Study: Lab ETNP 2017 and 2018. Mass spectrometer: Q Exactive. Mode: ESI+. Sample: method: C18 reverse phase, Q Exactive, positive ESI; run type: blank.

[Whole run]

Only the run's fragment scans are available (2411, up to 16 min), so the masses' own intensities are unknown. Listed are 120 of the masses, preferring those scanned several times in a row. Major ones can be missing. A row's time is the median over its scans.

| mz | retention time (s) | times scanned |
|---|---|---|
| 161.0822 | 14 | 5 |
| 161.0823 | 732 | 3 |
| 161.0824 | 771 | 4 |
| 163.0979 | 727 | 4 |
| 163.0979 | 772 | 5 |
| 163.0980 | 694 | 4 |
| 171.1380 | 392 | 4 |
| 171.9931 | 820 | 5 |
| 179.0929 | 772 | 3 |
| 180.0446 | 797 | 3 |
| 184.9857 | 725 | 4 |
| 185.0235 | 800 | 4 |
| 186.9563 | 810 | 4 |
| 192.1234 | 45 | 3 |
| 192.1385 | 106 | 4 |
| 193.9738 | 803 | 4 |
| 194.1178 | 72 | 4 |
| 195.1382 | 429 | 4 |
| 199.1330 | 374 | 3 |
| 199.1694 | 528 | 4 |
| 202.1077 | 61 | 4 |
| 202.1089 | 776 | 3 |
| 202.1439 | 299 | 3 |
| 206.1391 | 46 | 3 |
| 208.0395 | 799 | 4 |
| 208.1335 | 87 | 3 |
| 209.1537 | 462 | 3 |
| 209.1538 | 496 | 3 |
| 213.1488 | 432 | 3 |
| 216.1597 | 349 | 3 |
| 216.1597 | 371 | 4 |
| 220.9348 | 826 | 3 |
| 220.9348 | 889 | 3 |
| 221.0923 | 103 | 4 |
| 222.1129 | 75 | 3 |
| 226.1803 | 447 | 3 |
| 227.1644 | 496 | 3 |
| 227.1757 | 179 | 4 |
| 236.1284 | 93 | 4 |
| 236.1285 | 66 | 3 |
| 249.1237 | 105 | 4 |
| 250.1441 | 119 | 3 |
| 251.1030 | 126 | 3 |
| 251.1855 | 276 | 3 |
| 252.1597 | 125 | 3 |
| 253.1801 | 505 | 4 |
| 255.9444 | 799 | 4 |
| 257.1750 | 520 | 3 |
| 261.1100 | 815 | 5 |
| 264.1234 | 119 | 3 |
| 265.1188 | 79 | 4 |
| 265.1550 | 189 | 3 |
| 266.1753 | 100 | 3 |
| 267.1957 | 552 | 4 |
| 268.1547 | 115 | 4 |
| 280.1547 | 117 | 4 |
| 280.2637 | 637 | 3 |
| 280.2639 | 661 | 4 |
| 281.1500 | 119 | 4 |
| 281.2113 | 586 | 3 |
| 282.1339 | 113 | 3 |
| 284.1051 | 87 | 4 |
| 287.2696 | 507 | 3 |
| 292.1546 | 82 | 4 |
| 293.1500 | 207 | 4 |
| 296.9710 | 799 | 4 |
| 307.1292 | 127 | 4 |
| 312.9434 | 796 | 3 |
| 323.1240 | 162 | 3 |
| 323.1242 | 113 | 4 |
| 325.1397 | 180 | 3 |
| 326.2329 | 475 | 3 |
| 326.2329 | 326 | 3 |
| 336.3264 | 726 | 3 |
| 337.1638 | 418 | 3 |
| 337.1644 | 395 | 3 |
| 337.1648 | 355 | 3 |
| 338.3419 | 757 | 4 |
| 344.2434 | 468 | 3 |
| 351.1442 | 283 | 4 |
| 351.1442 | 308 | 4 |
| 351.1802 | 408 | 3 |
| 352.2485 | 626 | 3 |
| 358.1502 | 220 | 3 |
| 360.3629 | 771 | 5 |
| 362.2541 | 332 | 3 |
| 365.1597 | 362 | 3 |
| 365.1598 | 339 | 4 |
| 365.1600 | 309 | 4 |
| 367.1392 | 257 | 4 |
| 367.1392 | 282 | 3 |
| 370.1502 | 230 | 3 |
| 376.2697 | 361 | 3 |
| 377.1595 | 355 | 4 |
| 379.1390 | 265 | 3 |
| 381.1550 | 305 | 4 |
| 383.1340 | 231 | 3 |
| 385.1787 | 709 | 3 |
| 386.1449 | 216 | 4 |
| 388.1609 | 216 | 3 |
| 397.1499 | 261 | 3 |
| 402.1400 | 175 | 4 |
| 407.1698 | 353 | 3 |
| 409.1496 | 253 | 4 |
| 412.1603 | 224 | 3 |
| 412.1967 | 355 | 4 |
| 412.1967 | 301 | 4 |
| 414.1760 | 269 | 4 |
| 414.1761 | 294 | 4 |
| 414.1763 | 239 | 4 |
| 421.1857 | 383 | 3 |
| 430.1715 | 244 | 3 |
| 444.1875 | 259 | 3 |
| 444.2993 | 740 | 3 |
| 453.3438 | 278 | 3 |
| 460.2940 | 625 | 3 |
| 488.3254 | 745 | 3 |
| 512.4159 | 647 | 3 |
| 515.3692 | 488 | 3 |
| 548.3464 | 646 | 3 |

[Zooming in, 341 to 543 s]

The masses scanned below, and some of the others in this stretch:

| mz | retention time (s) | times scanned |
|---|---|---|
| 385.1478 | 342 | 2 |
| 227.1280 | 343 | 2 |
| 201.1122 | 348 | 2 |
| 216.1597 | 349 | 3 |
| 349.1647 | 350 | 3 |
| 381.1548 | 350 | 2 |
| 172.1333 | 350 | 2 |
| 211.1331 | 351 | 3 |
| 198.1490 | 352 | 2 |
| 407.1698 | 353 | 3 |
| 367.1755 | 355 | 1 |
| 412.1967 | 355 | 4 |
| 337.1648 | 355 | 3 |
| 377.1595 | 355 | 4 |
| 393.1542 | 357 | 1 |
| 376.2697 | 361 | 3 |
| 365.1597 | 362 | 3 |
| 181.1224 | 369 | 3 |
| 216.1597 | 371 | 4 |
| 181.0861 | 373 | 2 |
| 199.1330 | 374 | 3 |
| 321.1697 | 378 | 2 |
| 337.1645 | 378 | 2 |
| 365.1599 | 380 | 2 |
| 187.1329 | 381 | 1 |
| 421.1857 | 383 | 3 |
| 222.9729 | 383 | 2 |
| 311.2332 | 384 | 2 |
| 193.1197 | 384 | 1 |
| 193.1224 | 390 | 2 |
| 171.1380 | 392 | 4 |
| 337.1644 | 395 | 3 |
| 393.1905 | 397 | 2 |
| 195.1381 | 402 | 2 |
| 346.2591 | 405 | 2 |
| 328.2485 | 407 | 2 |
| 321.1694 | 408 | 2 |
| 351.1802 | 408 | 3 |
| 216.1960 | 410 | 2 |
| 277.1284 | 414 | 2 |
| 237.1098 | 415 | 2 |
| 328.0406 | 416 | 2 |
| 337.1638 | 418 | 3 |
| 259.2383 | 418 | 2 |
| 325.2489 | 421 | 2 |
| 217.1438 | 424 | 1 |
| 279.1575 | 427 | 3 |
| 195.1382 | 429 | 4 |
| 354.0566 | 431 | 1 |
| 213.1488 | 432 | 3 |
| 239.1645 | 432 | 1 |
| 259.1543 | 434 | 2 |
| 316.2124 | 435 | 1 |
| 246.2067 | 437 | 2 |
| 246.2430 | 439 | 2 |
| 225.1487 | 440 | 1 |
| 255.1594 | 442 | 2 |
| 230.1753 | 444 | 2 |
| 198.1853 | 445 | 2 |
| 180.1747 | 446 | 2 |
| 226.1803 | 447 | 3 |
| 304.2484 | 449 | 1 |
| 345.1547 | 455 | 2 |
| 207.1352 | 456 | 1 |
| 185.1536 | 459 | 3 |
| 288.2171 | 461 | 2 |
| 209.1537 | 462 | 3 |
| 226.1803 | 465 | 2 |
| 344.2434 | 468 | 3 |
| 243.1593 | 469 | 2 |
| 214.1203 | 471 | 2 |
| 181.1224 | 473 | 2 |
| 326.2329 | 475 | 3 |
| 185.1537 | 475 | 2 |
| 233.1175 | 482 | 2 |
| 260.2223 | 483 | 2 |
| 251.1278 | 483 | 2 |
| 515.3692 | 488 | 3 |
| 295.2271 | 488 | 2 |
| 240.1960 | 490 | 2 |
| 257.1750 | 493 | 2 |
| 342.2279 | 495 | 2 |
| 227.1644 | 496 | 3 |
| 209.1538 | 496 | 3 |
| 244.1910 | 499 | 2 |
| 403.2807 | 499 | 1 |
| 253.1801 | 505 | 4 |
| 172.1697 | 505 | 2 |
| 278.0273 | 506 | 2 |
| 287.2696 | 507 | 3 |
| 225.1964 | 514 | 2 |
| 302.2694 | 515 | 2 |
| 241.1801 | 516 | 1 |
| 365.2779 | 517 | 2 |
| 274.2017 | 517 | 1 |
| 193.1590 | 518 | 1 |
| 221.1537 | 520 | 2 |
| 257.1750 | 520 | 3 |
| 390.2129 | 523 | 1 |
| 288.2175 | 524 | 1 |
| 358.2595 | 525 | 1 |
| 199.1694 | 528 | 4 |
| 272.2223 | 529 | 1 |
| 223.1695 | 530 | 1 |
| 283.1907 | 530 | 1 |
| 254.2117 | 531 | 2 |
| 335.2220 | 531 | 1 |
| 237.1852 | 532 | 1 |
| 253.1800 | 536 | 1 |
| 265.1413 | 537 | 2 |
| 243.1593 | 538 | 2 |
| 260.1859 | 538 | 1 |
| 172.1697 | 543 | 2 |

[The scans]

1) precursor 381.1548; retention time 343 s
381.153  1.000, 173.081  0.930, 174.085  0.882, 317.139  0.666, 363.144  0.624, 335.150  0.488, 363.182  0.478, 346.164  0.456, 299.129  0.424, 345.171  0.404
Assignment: Ion C19H25O8+, likely [M+H]+ of C19H24O8; structure open. This scan alone may not settle the call. Confidence 0.86.
Possible structures for C19H24O8 [M+H]+ (probability):
  Cedronolactone E, CC1C(O)C2=C3C(C)(CC4OC(=O)C(O)C1C34CO)C1OC(=O)CC1(C)O2, p=0.10
  CC(C)c1oc(=O)cc2c1C(O)C1OC(=O)C3(C)C(O)C(O)C(O)C2(C)C13 (in silico), p=0.10
  not listed, p=0.80
Annotated peaks:
  381.153 C19H25O8+ precursor
  363.144 C19H23O7+
  335.150 C18H23O6+
  317.139 C18H21O5+
  299.129 C18H19O4+
  173.081 C8H13O4+

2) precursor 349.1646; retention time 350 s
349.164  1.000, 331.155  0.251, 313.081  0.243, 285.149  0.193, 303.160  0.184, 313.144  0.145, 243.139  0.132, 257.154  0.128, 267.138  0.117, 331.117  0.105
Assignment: Ion C19H25O6+, likely [M+H]+ of C19H24O6; structure open. Confidence 0.90.
Annotated peaks:
  349.164 C19H25O6+ precursor
  331.155 C19H23O5+
  313.144 C19H21O4+
  303.160 C18H23O4+
  285.149 C18H21O3+
  267.138 C18H19O2+
  257.154 C17H21O2+
  243.139 C16H19O2+

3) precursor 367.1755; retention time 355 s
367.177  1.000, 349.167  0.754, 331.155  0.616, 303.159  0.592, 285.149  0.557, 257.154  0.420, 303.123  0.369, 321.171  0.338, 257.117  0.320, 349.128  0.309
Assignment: Ion C19H27O7+, likely [M+H]+ of C19H26O7; structure open. Confidence 0.93.
Annotated peaks:
  367.177 C19H27O7+ precursor
  331.155 C19H23O5+
  321.171 C18H25O5+
  303.159 C18H23O4+
  303.123 C17H19O5+
  285.149 C18H21O3+
  257.154 C17H21O2+
  257.117 C16H17O3+

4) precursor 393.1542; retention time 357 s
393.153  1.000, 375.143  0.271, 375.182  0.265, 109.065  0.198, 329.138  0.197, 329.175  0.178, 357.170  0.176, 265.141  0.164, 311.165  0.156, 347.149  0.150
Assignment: Tentative composition C20H25O8+. Confidence 0.60.
Annotated peaks:
  393.153 C20H25O8+ precursor
  375.143 C20H23O7+
  347.149 C19H23O6+
  329.138 C19H21O5+
  109.065 C7H9O+

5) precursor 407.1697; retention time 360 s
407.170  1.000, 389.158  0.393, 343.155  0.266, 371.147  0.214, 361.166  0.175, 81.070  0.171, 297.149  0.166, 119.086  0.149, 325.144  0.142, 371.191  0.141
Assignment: Ion C21H27O8+, likely [M+H]+ of C21H26O8; structure open. Confidence 0.83.
Annotated peaks:
  407.170 C21H27O8+ precursor
  361.166 C20H25O6+
  343.155 C20H23O5+
  325.144 C20H21O4+
  297.149 C19H21O3+
  119.086 C9H11+
  81.070 C6H9+

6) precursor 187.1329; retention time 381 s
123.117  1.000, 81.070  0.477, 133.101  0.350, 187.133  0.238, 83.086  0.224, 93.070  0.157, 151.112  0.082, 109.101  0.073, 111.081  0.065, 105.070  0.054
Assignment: Ion C10H19O3+, likely [M+H]+ of C10H18O3; structure open. Confidence 0.89.
Annotated peaks:
  187.133 C10H19O3+ precursor
  151.112 C10H15O+
  133.101 C10H13+
  123.117 C9H15+
  111.081 C7H11O+
  109.101 C8H13+
  105.070 C8H9+
  93.070 C7H9+
  83.086 C6H11+
  81.070 C6H9+

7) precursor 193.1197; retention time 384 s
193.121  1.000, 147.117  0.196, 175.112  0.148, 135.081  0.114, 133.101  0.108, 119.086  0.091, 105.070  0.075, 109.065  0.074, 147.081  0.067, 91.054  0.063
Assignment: Tentative composition C10H18NaO2+. This ion alone may not settle the call.

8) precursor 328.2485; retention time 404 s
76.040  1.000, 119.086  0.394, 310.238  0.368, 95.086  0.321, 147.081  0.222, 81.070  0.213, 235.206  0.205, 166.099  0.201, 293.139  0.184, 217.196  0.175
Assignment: Ion C18H34NO4+, likely [M+H]+ of C18H33NO4; structure open. Confidence 0.98. Class: Carboxylic acids and derivatives.
Annotated peaks:
  310.238 C18H32NO3+
  235.206 C16H27O+
  217.196 C16H25+
  166.099 C10H14O2+•
  147.081 C10H11O+
  119.086 C9H11+
  95.086 C7H11+
  81.070 C6H9+
  76.040 C2H6NO2+

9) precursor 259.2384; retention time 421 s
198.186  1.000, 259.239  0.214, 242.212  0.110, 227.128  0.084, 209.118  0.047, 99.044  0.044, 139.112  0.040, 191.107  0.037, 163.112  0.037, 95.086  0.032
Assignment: Ion C14H31N2O2+, likely [M+H]+ of C14H30N2O2; structure open. Confidence 0.93.
Possible structures for C14H30N2O2 [M+H]+ (probability):
  N-[2-(2-hydroxyethylamino)ethyl]decanamide, CCCCCCCCCC(=O)NCCNCCO, p=0.15
  not listed, p=0.85
Annotated peaks:
  259.239 C14H31N2O2+ precursor
  242.212 C14H28NO2+
  198.186 C12H24NO+
  99.044 C5H7O2+

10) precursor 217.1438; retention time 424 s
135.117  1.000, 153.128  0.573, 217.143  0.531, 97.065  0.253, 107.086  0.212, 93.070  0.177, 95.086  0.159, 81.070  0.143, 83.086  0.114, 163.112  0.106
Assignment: Likely Undecanedioic acid, O=C(O)CCCCCCCCCC(=O)O or a close isomer (C11H20O4, [M+H]+). Confidence 0.79.
Possible structures for C11H20O4 [M+H]+ (probability):
  Undecanedioic acid, O=C(O)CCCCCCCCCC(=O)O, p=0.45
  not listed, p=0.55
Annotated peaks:
  217.143 C11H21O4+ precursor
  163.112 C11H15O+
  153.128 C10H17O+
  135.117 C10H15+
  107.086 C8H11+
  97.065 C6H9O+
  95.086 C7H11+
  93.070 C7H9+
  83.086 C6H11+
  81.070 C6H9+

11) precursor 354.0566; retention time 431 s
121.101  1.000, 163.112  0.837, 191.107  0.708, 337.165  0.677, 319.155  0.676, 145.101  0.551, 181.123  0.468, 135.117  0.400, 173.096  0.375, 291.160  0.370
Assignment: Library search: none. Candidate ion formulas, none certain: C9H18NNaO10P+ 0.28. By mass alone: 145.101 C11H13+, 135.117 C10H15+, 121.101 C9H13+.

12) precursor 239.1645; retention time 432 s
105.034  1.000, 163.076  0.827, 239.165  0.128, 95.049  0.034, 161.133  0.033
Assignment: Ion C14H23O3+, likely [M+H]+ of C14H22O3; structure open. Confidence 0.83.
Annotated peaks:
  239.165 C14H23O3+ precursor
  105.034 C7H5O+

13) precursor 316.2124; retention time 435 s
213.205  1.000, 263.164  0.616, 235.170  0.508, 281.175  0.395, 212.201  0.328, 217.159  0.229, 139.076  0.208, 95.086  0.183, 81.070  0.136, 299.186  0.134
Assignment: Composition C16H30NO5+; not identified further. Confidence 1.00.
Annotated peaks:
  299.186 C16H27O5+
  281.175 C16H25O4+
  263.164 C16H23O3+
  235.170 C15H23O2+
  217.159 C15H21O+
  212.201 C13H26NO+
  139.076 C8H11O2+
  95.086 C7H11+
  81.070 C6H9+

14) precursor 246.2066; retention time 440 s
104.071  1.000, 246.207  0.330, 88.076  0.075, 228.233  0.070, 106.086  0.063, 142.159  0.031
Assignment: Composition C13H28NO3+; not identified further. Confidence 0.99.
Annotated peaks:
  246.207 C13H28NO3+ precursor
  106.086 C4H12NO2+
  104.071 C4H10NO2+
  88.076 C4H10NO+

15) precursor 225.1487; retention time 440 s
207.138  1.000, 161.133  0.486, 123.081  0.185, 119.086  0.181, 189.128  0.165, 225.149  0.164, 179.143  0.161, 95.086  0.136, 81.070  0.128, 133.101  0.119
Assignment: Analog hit: FA 18:2;O3 | [M+H-2H2O]+ | delta -68.0626 | -C5H8. 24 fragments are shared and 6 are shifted. That gives C13H21O3+. The scaffold is a hypothesis.
Annotated peaks:
  225.149 C13H21O3+ precursor
  207.138 C13H19O2+
  189.128 C13H17O+
  179.143 C12H19O+
  161.133 C12H17+
  133.101 C10H13+
  123.081 C8H11O+
  119.086 C9H11+
  95.086 C7H11+
  81.070 C6H9+

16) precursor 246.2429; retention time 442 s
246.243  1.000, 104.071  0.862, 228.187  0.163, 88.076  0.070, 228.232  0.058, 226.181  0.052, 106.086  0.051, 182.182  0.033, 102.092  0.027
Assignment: Composition C14H32NO2+; not identified further. Confidence 0.98. Class: Fatty Acyls.
Annotated peaks:
  246.243 C14H32NO2+ precursor
  228.232 C14H30NO+

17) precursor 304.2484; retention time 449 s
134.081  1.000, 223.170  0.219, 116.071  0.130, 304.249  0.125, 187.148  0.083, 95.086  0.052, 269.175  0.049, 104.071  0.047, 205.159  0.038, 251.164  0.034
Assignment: Tentative composition C16H34NO4+. Confidence 0.53.
Annotated peaks:
  304.249 C16H34NO4+ precursor
  223.170 C14H23O2+
  187.148 C14H19+
  134.081 C5H12NO3+
  116.071 C5H10NO2+
  104.071 C4H10NO2+
  95.086 C7H11+

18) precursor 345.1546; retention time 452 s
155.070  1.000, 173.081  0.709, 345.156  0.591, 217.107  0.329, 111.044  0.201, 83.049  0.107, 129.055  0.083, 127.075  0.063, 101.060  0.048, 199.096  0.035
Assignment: Composition C16H25O8+; not identified further. Confidence 0.99.
Annotated peaks:
  345.156 C16H25O8+ precursor
  217.107 C10H17O5+
  173.081 C8H13O4+
  155.070 C8H11O3+
  129.055 C6H9O3+
  127.075 C7H11O2+
  111.044 C6H7O2+
  101.060 C5H9O2+
  83.049 C5H7O+

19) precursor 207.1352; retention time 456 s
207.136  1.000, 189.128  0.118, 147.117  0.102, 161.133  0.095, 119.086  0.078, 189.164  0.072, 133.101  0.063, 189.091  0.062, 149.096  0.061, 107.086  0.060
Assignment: Tentative composition C11H20NaO2+. This ion alone may not settle the call. Confidence 0.67.
Annotated peaks:
  207.136 C11H20NaO2+ precursor
  147.117 C11H15+
  133.101 C10H13+
  119.086 C9H11+
  107.086 C8H11+

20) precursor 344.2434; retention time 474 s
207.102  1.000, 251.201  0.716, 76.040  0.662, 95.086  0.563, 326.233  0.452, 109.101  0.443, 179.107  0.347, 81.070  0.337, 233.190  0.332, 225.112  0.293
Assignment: Ion C18H34NO5+, likely [M+H]+ of C18H33NO5; structure open. Confidence 0.98. Class: Carboxylic acids and derivatives.
Possible structures for C18H33NO5 [M+H]+ (probability):
  O=C(O)CNC(=O)CCCCCCCCC(=O)CCCCCCO (in silico), p=0.11
  not listed, p=0.89
Annotated peaks:
  326.233 C18H32NO4+
  251.201 C16H27O2+
  233.190 C16H25O+
  179.107 C11H15O2+
  109.101 C8H13+
  95.086 C7H11+
  81.070 C6H9+
  76.040 C2H6NO2+

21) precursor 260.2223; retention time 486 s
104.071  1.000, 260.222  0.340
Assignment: Tentative composition C14H30NO3+. Confidence 0.85.
Annotated peaks:
  260.222 C14H30NO3+ precursor
  104.071 C4H10NO2+

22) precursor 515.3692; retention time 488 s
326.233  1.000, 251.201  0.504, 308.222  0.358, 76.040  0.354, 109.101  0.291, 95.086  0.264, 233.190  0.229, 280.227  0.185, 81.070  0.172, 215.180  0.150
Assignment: Ion C27H51N2O7+, likely [M+NH4]+ of C27H47NO7; structure open. Confidence 0.87. Class: Carboxylic acids and derivatives.
Annotated peaks:
  326.233 C18H32NO4+
  308.222 C18H30NO3+
  280.227 C17H30NO2+
  251.201 C16H27O2+
  233.190 C16H25O+
  215.180 C16H23+
  109.101 C8H13+
  95.086 C7H11+
  81.070 C6H9+
  76.040 C2H6NO2+

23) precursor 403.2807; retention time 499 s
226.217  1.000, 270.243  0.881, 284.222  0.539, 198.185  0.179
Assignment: Ion C20H39N2O6+, likely [M+H]+ of C20H38N2O6; structure open. Confidence 0.87.
Possible structures for C20H38N2O6 [M+H]+ (probability):
  CCCCCCCCCCCC(=O)N(CCO)CCN(CC(=O)O)CC(=O)O, p=0.28
  CCCCCCCCCCCC(=O)NCCN(CCOCC(=O)O)CC(=O)O, p=0.08
  not listed, p=0.64
Annotated peaks:
  284.222 C16H30NO3+
  270.243 C16H32NO2+
  226.217 C14H28NO+
  198.185 C12H24NO+

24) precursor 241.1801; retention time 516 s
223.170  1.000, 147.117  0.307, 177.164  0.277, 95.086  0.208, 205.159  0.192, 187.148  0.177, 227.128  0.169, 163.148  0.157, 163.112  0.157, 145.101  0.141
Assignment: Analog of FA 18:2;O; mass difference -56.0626, -C4H8. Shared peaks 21, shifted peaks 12. So [M+H]+ of C14H24O3. Most simply C4H8 fewer (shorter chain), position undetermined. Treat the relationship as a lead only.
Annotated peaks:
  223.170 C14H23O2+
  205.159 C14H21O+
  187.148 C14H19+
  177.164 C13H21+
  163.148 C12H19+
  163.112 C11H15O+
  147.117 C11H15+
  145.101 C11H13+
  95.086 C7H11+

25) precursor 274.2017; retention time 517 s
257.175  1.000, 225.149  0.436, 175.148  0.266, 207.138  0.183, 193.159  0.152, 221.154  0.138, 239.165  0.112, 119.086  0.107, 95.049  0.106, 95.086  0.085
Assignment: Composition C14H28NO4+; not identified further. This scan alone may not settle the call. Confidence 0.93.
Annotated peaks:
  257.175 C14H25O4+
  239.165 C14H23O3+
  225.149 C13H21O3+
  221.154 C14H21O2+
  207.138 C13H19O2+
  193.159 C13H21O+
  175.148 C13H19+
  119.086 C9H11+
  95.086 C7H11+
  95.049 C6H7O+

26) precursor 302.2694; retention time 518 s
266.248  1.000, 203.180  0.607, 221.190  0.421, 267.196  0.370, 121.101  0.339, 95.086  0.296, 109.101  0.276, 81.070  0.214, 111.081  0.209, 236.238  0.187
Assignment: Ion C17H36NO3+, likely [M+H]+ of C17H35NO3; structure open. Confidence 0.83.
Annotated peaks:
  266.248 C17H32NO+
  236.238 C16H30N+
  221.190 C15H25O+
  203.180 C15H23+
  121.101 C9H13+
  111.081 C7H11O+
  109.101 C8H13+
  95.086 C7H11+
  81.070 C6H9+

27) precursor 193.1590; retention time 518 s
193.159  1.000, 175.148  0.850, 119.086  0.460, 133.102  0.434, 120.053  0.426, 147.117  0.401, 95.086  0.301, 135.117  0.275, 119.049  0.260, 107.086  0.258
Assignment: Composition C13H21O+; not identified further. Confidence 1.00.
Annotated peaks:
  193.159 C13H21O+ precursor
  175.148 C13H19+
  147.117 C11H15+
  135.117 C10H15+
  133.102 C10H13+
  119.086 C9H11+
  107.086 C8H11+
  95.086 C7H11+

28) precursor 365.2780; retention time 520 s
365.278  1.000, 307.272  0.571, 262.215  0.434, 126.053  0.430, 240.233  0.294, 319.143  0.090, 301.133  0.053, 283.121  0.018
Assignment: Lauramidopropyl betaine, CCCCCCCCCCCC(=O)NCCC[N+](C)(C)CC(=O)[O-] or a close isomer (C19H38N2O3, [M+Na]+). Confidence 0.93. Class: Carboxylic acids and derivatives.
Annotated peaks:
  365.278 C19H38N2NaO3+ precursor
  307.272 C17H36N2NaO+
  262.215 C15H29NNaO+
  240.233 C15H30NO+
  126.053 C4H9NNaO2+

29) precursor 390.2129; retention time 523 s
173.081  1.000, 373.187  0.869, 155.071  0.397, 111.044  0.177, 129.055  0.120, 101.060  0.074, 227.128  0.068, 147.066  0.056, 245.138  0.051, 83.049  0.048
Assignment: Ion C18H32NO8+, likely [M+NH4]+ of C18H28O8; structure open. Confidence 1.00. Class: Carboxylic acids and derivatives.
Possible structures for C18H28O8 [M+NH4]+ (probability):
  O=C1CCCCC(=O)OCCOC(=O)CCCCC(=O)OCCCCO1 (in silico), p=0.11
  not listed, p=0.89
Annotated peaks:
  373.187 C18H29O8+
  245.138 C12H21O5+
  227.128 C12H19O4+
  173.081 C8H13O4+
  155.071 C8H11O3+
  147.066 C6H11O4+
  129.055 C6H9O3+
  111.044 C6H7O2+
  101.060 C5H9O2+
  83.049 C5H7O+

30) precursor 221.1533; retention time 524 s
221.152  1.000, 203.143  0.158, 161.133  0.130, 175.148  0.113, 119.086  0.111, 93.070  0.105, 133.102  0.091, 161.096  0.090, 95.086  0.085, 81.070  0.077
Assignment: Composition C14H21O2+; not identified further. Confidence 0.99.
Annotated peaks:
  221.152 C14H21O2+ precursor
  203.143 C14H19O+
  175.148 C13H19+
  161.133 C12H17+
  161.096 C11H13O+
  133.102 C10H13+
  119.086 C9H11+
  95.086 C7H11+
  93.070 C7H9+
  81.070 C6H9+

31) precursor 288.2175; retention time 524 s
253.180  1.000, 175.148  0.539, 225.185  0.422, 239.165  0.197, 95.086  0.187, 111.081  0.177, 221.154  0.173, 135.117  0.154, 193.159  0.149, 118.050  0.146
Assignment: Composition C15H30NO4+; not identified further. Confidence 1.00.
Annotated peaks:
  253.180 C15H25O3+
  239.165 C14H23O3+
  225.185 C14H25O2+
  221.154 C14H21O2+
  193.159 C13H21O+
  175.148 C13H19+
  135.117 C10H15+
  111.081 C7H11O+
  95.086 C7H11+

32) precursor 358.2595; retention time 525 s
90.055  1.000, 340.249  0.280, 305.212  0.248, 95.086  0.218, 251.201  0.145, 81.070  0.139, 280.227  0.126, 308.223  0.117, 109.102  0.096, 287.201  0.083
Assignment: Ion C19H36NO5+, likely [M+H]+ of C19H35NO5; structure open. Confidence 0.96. Class: Carboxylic acids and derivatives.
Annotated peaks:
  340.249 C19H34NO4+
  308.223 C18H30NO3+
  305.212 C19H29O3+
  287.201 C19H27O2+
  280.227 C17H30NO2+
  251.201 C16H27O2+
  109.102 C8H13+
  95.086 C7H11+
  90.055 C3H8NO2+
  81.070 C6H9+

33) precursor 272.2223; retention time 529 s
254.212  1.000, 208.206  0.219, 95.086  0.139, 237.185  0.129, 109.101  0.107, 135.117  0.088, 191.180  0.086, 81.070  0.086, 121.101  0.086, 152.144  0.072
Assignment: Ion C15H30NO3+, likely [M+H]+ of C15H29NO3; structure open. Confidence 0.98.
Possible structures for C15H29NO3 [M+H]+ (probability):
  15-amino-15-oxopentadecanoic acid, NC(=O)CCCCCCCCCCCCCC(=O)O (in silico), p=0.16
  not listed, p=0.84
Annotated peaks:
  254.212 C15H28NO2+
  237.185 C15H25O2+
  208.206 C14H26N+
  191.180 C14H23+
  152.144 C10H18N+
  135.117 C10H15+
  121.101 C9H13+
  109.101 C8H13+
  95.086 C7H11+
  81.070 C6H9+

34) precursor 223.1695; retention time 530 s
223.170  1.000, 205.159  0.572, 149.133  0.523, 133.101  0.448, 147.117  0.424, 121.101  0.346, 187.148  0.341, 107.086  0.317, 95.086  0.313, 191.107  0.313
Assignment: Composition C14H23O2+; not identified further. Confidence 1.00.
Annotated peaks:
  223.170 C14H23O2+ precursor
  205.159 C14H21O+
  187.148 C14H19+
  149.133 C11H17+
  147.117 C11H15+
  133.101 C10H13+
  121.101 C9H13+
  107.086 C8H11+
  95.086 C7H11+

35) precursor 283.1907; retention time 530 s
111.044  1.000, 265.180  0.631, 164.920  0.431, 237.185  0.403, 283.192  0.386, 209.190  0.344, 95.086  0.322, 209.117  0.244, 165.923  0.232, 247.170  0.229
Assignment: Composition C16H27O4+; not identified further. Confidence 1.00.
Annotated peaks:
  283.192 C16H27O4+ precursor
  265.180 C16H25O3+
  247.170 C16H23O2+
  237.185 C15H25O2+
  209.190 C14H25O+
  209.117 C12H17O3+
  111.044 C6H7O2+
  95.086 C7H11+

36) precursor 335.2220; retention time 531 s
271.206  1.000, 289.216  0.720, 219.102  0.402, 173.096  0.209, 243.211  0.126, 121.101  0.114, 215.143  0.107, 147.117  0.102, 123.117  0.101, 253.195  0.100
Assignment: Ion C20H31O4+, likely [M+H]+ of C20H30O4; structure open. Confidence 0.87.
Annotated peaks:
  289.216 C19H29O2+
  271.206 C19H27O+
  253.195 C19H25+
  243.211 C18H27+
  219.102 C13H15O3+
  215.143 C15H19O+
  173.096 C12H13O+
  147.117 C11H15+
  123.117 C9H15+
  121.101 C9H13+

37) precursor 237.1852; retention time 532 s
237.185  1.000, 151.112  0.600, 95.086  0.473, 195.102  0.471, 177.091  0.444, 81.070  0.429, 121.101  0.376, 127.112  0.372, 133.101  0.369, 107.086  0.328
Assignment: Composition C15H25O2+; not identified further. Confidence 1.00.
Annotated peaks:
  237.185 C15H25O2+ precursor
  151.112 C10H15O+
  133.101 C10H13+
  127.112 C8H15O+
  121.101 C9H13+
  107.086 C8H11+
  95.086 C7H11+
  81.070 C6H9+

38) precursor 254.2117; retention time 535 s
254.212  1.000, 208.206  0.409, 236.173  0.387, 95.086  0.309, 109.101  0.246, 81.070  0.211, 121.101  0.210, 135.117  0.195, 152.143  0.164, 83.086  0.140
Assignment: Appears at about the same time as scan 33, and the two masses fit one molecule, C15H29NO3, as [M+H]+ there and [M+H-H2O]+ here. The ion is then C15H28NO2+.
Annotated peaks:
  254.212 C15H28NO2+ precursor
  208.206 C14H26N+
  152.143 C10H18N+
  135.117 C10H15+
  121.101 C9H13+
  109.101 C8H13+
  95.086 C7H11+
  83.086 C6H11+
  81.070 C6H9+

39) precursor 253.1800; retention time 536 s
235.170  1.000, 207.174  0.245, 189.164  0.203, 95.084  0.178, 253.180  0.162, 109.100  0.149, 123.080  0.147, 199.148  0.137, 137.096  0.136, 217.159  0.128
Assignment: Composition C15H25O3+; not identified further. Confidence 1.00.
Annotated peaks:
  253.180 C15H25O3+ precursor
  235.170 C15H23O2+
  217.159 C15H21O+
  207.174 C14H23O+
  199.148 C15H19+
  189.164 C14H21+
  137.096 C9H13O+
  123.080 C8H11O+

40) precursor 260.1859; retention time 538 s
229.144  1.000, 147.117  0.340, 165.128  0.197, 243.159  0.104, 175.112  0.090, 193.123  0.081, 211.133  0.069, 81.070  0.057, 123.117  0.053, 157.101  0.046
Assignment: Composition C13H26NO4+; not identified further. Confidence 1.00.
Annotated peaks:
  243.159 C13H23O4+
  229.144 C12H21O4+
  211.133 C12H19O3+
  193.123 C12H17O2+
  175.112 C12H15O+
  165.128 C11H17O+
  157.101 C12H13+
  147.117 C11H15+
  123.117 C9H15+
  81.070 C6H9+

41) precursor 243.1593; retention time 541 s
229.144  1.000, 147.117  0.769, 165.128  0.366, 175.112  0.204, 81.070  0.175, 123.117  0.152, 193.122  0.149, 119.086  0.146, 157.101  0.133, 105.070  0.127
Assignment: A weak lead: FA 12:2;O2 methyl ester, C13H22O4, [M+H]+. Confidence 0.55.
Annotated peaks:
  229.144 C12H21O4+
  193.122 C12H17O2+
  175.112 C12H15O+
  165.128 C11H17O+
  157.101 C12H13+
  147.117 C11H15+
  123.117 C9H15+
  119.086 C9H11+
  105.070 C8H9+
  81.070 C6H9+

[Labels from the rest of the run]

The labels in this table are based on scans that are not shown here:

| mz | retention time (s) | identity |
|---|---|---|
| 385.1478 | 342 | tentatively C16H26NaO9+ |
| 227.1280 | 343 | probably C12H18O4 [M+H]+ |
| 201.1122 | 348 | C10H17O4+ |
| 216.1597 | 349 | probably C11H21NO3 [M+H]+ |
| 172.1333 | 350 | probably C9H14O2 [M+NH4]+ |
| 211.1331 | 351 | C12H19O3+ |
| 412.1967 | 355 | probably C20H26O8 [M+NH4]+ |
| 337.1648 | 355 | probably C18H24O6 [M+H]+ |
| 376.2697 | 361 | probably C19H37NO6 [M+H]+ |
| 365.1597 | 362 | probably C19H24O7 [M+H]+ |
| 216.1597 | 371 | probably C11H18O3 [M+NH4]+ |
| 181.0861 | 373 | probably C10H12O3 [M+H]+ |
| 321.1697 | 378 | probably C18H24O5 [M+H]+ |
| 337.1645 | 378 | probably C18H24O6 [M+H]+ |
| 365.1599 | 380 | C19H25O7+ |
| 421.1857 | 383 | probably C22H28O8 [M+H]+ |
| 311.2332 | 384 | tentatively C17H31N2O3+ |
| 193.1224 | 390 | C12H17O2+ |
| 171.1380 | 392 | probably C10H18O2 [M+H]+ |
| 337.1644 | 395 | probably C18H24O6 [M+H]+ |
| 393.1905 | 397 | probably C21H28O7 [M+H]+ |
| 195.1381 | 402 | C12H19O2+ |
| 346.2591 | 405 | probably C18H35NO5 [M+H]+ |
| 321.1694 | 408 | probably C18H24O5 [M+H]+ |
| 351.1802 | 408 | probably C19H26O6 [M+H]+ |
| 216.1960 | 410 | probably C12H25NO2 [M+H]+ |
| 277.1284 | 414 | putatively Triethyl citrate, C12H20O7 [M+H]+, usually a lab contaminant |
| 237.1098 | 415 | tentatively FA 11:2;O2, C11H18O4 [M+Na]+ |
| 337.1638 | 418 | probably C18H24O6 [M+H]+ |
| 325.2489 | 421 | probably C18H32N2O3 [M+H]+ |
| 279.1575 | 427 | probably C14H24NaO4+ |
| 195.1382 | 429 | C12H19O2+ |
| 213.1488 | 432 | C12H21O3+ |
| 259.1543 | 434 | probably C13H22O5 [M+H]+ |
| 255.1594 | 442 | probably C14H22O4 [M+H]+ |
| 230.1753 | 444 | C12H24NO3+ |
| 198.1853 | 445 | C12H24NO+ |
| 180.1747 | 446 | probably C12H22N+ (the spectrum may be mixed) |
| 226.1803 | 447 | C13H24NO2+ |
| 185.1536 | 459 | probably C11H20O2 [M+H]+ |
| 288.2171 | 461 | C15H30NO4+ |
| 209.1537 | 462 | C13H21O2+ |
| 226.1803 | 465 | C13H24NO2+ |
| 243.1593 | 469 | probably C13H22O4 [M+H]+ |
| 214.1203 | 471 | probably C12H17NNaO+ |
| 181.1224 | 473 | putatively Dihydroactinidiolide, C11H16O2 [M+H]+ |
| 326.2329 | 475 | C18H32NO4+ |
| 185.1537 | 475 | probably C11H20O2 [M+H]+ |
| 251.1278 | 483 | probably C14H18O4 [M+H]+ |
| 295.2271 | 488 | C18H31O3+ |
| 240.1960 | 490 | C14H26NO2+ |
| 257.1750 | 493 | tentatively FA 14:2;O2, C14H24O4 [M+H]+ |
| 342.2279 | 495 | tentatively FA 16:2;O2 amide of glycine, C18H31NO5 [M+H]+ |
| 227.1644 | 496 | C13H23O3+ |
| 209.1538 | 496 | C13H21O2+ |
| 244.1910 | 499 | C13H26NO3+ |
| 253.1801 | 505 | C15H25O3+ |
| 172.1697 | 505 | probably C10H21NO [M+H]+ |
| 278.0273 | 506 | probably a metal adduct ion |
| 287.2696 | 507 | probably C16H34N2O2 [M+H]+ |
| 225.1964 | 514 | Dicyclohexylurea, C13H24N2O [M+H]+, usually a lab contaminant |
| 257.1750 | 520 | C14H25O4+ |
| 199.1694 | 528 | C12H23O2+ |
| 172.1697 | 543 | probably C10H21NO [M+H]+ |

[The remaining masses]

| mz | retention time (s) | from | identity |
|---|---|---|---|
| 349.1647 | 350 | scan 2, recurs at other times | probably C19H24O6 [M+H]+ (perhaps background, or a peak's tail) |
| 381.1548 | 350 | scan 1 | probably C19H24O8 [M+H]+ |
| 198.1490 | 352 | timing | probably [M+H-H2O]+ of the molecule that gives 216.1597 (C11H21NO3) |
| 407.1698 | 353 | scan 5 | probably C21H26O8 [M+H]+ |
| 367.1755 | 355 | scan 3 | probably C19H26O7 [M+H]+ |
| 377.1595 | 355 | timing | probably [M+H-H2O]+ of the molecule that gives 412.1967 (C20H26O8) |
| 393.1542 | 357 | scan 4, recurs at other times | tentatively C20H25O8+ (perhaps background, or a peak's tail) |
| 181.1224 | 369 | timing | probably [M+H-H2O]+ of the molecule that gives 216.1597 (C11H18O3) |
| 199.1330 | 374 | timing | probably [M+H]+ of the molecule that gives 216.1597 (C11H18O3) |
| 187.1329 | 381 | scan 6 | probably C10H18O3 [M+H]+ |
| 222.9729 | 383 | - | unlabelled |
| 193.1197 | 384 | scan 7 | tentatively C10H18NaO2+ |
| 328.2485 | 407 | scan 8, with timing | probably [M+H-H2O]+ of the molecule that gives 346.2591 (C18H35NO5) |
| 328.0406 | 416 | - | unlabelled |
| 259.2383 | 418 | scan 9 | probably C14H30N2O2 [M+H]+ |
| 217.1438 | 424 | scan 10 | likely Undecanedioic acid or an isomer, C11H20O4 [M+H]+ |
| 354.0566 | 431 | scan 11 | unlabelled |
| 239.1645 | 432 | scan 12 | probably C14H22O3 [M+H]+ |
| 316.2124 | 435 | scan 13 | C16H30NO5+ |
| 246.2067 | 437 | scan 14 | C13H28NO3+ |
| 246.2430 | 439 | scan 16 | C14H32NO2+ |
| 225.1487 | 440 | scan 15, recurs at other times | C13H21O3+ (perhaps background, or a peak's tail) |
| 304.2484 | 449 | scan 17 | tentatively C16H34NO4+ |
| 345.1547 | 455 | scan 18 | C16H25O8+ |
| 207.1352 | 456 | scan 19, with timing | probably [M+Na]+ of the molecule that gives 185.1536 (C11H20O2) |
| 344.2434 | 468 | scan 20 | probably C18H33NO5 [M+H]+ |
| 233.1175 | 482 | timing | probably [M+H-H2O]+ of the molecule that gives 251.1278 (C14H18O4) |
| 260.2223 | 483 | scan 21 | tentatively C14H30NO3+ |
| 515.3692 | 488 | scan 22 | probably C27H47NO7 [M+NH4]+ |
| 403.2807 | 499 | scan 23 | probably C20H38N2O6 [M+H]+ |
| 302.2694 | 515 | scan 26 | probably C17H35NO3 [M+H]+ |
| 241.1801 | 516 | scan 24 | probably C14H24O3 [M+H]+ |
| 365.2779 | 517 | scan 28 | Lauramidopropyl betaine or an isomer, C19H38N2O3 [M+Na]+, usually a lab contaminant |
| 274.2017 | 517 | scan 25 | probably C14H28NO4+ |
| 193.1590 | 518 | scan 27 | C13H21O+ |
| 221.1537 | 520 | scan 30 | C14H21O2+ |
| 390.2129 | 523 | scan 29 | probably C18H28O8 [M+NH4]+ |
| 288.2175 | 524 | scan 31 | C15H30NO4+ |
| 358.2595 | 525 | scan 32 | probably C19H35NO5 [M+H]+ |
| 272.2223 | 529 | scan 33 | probably C15H29NO3 [M+H]+ |
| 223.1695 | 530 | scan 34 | C14H23O2+ |
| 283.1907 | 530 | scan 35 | C16H27O4+ |
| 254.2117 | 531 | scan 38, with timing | probably [M+H-H2O]+ of the molecule that gives 272.2223 (C15H29NO3) |
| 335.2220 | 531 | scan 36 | probably C20H30O4 [M+H]+ |
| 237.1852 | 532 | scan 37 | C15H25O2+ |
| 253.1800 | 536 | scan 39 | C15H25O3+ |
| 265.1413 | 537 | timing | probably [M+Na]+ of the molecule that gives 243.1593 (tentatively FA 12:2;O2 methyl ester) |
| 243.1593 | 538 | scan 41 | tentatively FA 12:2;O2 methyl ester, C13H22O4 [M+H]+ |
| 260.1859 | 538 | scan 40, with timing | probably [M+NH4]+ of the molecule that gives 243.1593 (tentatively FA 12:2;O2 methyl ester) |

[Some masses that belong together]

- At 349 s, 2 masses probably come from one molecule, C11H21NO3: 216.1597 [M+H]+ and 198.1490 [M+H-H2O]+.
- At 355 s, 2 masses probably come from one molecule, C20H26O8: 412.1967 [M+NH4]+ and 377.1595 [M+H-H2O]+.
- At 371 s, 3 masses probably come from one molecule, C11H18O3: 216.1597 [M+NH4]+, 199.1330 [M+H]+ and 181.1224 [M+H-H2O]+.
- At 405 s, 2 masses probably come from one molecule, C18H35NO5: 346.2591 [M+H]+ and 328.2485 [M+H-H2O]+.
- At 459 s, 2 masses probably come from one molecule, C11H20O2: 185.1536 [M+H]+ and 207.1352 [M+Na]+.
- At 483 s, 2 masses probably come from one molecule, C14H18O4: 251.1278 [M+H]+ and 233.1175 [M+H-H2O]+.
- At 529 s, 2 masses probably come from one molecule, C15H29NO3: 272.2223 [M+H]+ and 254.2117 [M+H-H2O]+.
- At 538 s, 3 masses probably come from one molecule, tentatively FA 12:2;O2 methyl ester (C13H22O4): 243.1593 [M+H]+, 265.1413 [M+Na]+ and 260.1859 [M+NH4]+.